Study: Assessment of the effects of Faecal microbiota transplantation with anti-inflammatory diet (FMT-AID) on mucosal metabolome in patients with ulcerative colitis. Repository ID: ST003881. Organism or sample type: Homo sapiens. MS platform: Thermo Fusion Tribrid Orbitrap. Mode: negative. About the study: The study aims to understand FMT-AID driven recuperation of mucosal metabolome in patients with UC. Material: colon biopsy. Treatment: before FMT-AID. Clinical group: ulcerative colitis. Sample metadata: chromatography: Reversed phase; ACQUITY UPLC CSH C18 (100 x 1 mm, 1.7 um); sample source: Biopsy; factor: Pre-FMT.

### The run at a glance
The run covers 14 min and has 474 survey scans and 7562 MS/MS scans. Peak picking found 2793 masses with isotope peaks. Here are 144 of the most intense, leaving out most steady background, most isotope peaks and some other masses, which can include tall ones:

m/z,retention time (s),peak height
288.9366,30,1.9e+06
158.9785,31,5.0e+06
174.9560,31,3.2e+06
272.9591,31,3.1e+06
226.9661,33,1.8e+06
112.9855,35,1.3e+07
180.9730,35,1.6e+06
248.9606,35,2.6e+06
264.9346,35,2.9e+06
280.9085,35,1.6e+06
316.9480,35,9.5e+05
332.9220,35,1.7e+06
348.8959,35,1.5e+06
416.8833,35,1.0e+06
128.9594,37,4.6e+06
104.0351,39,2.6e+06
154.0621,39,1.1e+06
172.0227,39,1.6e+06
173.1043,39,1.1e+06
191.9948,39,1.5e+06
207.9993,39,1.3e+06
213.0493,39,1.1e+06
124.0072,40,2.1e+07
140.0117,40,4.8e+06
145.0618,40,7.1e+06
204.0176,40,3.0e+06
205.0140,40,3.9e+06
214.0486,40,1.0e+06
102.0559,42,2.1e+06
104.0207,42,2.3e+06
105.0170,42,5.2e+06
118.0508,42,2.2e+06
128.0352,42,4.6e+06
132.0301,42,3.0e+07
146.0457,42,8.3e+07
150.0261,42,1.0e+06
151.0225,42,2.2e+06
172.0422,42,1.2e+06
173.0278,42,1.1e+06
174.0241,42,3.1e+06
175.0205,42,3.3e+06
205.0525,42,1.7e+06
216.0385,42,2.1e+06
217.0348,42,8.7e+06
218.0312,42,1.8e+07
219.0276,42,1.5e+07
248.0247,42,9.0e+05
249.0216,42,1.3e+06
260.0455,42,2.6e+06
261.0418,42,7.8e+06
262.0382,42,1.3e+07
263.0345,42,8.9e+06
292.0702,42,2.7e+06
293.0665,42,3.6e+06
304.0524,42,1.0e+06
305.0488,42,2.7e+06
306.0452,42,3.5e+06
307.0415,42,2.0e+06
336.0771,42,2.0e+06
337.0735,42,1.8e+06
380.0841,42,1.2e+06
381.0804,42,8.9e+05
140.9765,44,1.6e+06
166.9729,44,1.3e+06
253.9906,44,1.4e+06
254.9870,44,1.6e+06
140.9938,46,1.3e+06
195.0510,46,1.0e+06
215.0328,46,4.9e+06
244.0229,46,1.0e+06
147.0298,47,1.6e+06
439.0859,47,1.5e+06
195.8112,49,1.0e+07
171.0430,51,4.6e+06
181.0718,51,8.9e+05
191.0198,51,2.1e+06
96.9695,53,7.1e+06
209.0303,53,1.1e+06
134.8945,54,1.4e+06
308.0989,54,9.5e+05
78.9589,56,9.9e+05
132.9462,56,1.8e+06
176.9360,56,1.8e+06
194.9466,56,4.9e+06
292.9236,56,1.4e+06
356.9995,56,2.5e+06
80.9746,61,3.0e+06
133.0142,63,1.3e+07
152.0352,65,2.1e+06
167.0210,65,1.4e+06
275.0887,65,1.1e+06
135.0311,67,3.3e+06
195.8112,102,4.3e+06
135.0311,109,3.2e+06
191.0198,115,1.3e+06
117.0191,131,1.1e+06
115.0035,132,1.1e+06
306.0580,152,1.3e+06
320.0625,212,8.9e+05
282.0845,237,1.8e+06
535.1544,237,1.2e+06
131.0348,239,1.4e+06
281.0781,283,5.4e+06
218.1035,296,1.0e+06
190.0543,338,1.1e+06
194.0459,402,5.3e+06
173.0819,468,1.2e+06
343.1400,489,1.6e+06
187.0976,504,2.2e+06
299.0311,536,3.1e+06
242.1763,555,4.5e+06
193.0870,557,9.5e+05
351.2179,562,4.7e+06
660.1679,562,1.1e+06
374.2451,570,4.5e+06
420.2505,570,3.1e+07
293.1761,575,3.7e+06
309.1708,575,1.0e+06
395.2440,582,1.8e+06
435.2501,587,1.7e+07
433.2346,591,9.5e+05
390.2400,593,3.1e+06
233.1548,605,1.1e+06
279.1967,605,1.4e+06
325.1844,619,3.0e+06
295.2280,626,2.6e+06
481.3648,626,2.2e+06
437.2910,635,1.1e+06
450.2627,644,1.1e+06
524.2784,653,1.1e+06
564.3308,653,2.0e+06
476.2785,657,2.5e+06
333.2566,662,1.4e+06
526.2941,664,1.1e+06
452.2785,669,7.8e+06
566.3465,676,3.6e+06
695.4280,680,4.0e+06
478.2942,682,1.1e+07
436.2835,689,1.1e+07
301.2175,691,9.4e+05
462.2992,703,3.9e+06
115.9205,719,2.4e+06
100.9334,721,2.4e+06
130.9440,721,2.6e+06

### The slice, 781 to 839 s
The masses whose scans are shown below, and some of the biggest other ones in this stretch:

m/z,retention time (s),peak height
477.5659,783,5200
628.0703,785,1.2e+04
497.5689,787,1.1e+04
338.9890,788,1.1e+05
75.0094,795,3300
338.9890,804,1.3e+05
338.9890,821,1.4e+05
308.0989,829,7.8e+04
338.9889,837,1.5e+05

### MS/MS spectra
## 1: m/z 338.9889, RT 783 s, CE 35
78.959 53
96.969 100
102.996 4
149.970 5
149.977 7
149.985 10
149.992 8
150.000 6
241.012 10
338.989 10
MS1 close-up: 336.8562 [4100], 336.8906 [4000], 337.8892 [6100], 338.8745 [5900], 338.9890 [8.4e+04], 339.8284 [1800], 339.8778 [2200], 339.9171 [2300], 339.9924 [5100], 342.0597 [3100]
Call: Ion C6H13O12P2-, likely [M-H]- of C6H14O12P2; structure open. Confidence 0.96.
Annotated peaks: 78.959 = O3P-; 96.969 = H2O4P-; 241.012 = C6H10O8P- (loss of H3PO4); 338.989 = precursor

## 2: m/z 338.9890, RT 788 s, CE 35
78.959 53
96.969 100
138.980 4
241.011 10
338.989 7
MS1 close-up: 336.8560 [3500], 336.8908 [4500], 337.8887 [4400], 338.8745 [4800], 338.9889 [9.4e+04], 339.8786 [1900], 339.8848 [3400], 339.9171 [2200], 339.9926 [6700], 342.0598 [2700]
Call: Ion C6H13O12P2-, likely [M-H]- of C6H14O12P2; structure open. Confidence 0.99.
Annotated peaks: 78.959 = O3P-; 96.969 = H2O4P-; 138.980 = C2H4O5P-; 241.011 = C6H10O8P- (loss of H3PO4); 338.989 = precursor

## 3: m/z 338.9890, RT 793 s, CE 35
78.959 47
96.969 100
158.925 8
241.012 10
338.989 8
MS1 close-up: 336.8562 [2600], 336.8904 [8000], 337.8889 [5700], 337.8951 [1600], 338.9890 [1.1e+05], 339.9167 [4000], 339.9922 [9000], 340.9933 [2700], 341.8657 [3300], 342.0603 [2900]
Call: Ion C6H13O12P2-, likely [M-H]- of C6H14O12P2; structure open. Confidence 0.99. Class: Organooxygen compounds.
Annotated peaks: 78.959 = O3P-; 96.969 = H2O4P-; 241.012 = C6H10O8P- (loss of H3PO4); 338.989 = precursor

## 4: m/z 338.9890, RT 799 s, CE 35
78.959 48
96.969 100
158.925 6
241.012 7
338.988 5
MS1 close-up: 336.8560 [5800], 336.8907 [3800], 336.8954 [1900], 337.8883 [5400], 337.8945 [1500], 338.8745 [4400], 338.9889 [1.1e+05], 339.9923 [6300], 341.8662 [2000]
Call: Ion C6H13O12P2-, likely [M-H]- of C6H14O12P2; structure open. Confidence 0.99.
Annotated peaks: 78.959 = O3P-; 96.969 = H2O4P-; 241.012 = C6H10O8P- (loss of H3PO4); 338.988 = precursor

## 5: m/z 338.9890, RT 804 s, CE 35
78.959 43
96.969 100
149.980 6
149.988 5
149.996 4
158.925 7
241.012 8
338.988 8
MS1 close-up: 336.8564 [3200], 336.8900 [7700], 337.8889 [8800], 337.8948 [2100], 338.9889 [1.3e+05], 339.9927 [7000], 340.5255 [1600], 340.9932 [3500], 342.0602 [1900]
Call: Ion C6H13O12P2-, likely [M-H]- of C6H14O12P2; structure open. Confidence 0.97.
Annotated peaks: 78.959 = O3P-; 96.969 = H2O4P-; 241.012 = C6H10O8P- (loss of H3PO4); 338.988 = precursor

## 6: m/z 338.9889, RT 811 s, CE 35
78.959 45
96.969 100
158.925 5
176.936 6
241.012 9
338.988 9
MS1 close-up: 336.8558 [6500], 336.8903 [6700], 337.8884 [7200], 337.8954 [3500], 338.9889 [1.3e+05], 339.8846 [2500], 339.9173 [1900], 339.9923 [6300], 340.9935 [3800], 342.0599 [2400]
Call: Ion C6H13O12P2-, likely [M-H]- of C6H14O12P2; structure open. Confidence 0.98. Class: Organooxygen compounds.
Annotated peaks: 78.959 = O3P-; 96.969 = H2O4P-; 241.012 = C6H10O8P- (loss of H3PO4); 338.988 = precursor

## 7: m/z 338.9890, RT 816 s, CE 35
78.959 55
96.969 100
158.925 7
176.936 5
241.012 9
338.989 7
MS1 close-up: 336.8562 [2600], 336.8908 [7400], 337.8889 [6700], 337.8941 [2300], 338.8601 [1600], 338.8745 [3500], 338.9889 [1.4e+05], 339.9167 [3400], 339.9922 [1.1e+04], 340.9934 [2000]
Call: Ion C6H13O12P2-, likely [M-H]- of C6H14O12P2; structure open. Confidence 0.99.
Annotated peaks: 78.959 = O3P-; 96.969 = H2O4P-; 241.012 = C6H10O8P- (loss of H3PO4); 338.989 = precursor

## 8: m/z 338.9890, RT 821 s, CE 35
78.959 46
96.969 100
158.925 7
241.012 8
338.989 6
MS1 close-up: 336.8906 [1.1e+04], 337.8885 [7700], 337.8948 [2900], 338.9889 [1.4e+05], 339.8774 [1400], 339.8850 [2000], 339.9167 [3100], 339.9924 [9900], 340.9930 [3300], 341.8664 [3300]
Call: Ion C6H13O12P2-, likely [M-H]- of C6H14O12P2; structure open. Confidence 0.99.
Annotated peaks: 78.959 = O3P-; 96.969 = H2O4P-; 241.012 = C6H10O8P- (loss of H3PO4); 338.989 = precursor

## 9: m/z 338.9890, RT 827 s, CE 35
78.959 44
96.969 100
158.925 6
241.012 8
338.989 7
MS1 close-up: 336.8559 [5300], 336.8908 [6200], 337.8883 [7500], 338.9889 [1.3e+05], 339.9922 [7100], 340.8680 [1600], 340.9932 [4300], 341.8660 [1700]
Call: Ion C6H13O12P2-, likely [M-H]- of C6H14O12P2; structure open. Confidence 0.99. Class: Organooxygen compounds.
Annotated peaks: 78.959 = O3P-; 96.969 = H2O4P-; 241.012 = C6H10O8P- (loss of H3PO4); 338.989 = precursor

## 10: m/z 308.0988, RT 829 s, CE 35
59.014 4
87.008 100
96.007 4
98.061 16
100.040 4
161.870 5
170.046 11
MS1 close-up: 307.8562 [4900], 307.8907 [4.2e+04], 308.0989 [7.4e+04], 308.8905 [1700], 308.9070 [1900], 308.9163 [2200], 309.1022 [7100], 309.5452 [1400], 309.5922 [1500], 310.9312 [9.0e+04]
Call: Putatively N-acetylneuraminate (C11H19NO9, [M-H]-): CC(=O)NC1C(O)CC(O)(C(=O)O)OC1C(O)C(O)CO The isomer Aceneuramic acid (CC(=O)NC(C(O)CC(=O)C(=O)O)C(O)C(O)C(O)CO) fits about as well.
Annotated peaks: 59.014 = C2H3O2-; 87.008 = C3H3O3-; 98.061 = C5H8NO-; 100.040 = C4H6NO2-; 170.046 = C7H8NO4-

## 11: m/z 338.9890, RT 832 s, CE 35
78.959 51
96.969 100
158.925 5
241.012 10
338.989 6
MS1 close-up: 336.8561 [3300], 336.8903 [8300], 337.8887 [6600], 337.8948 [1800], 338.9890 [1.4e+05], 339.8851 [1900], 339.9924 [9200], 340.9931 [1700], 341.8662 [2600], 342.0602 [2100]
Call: Ion C6H13O12P2-, likely [M-H]- of C6H14O12P2; structure open. Confidence 0.99.
Annotated peaks: 78.959 = O3P-; 96.969 = H2O4P-; 241.012 = C6H10O8P- (loss of H3PO4); 338.989 = precursor

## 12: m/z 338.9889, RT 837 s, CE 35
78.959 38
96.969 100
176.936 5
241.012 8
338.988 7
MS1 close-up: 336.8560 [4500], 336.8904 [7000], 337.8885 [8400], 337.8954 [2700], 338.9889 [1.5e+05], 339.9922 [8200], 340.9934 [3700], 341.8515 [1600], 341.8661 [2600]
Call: Ion C6H13O12P2-, likely [M-H]- of C6H14O12P2; structure open. Confidence 0.99.
Annotated peaks: 78.959 = O3P-; 96.969 = H2O4P-; 241.012 = C6H10O8P- (loss of H3PO4); 338.988 = precursor

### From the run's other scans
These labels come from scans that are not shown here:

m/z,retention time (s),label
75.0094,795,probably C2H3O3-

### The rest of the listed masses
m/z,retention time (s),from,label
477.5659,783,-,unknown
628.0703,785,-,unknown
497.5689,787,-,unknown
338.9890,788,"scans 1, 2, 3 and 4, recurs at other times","probably C6H14O12P2 [M-H]- (perhaps background, or a peak's tail)"
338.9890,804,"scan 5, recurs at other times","probably C6H14O12P2 [M-H]- (perhaps background, or a peak's tail)"
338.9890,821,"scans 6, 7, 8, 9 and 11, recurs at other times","probably C6H14O12P2 [M-H]- (perhaps background, or a peak's tail)"
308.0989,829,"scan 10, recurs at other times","putatively N-acetylneuraminate or an isomer, C11H19NO9 [M-H]- (perhaps background, or a peak's tail)"
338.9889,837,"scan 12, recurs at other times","probably C6H14O12P2 [M-H]- (perhaps background, or a peak's tail)"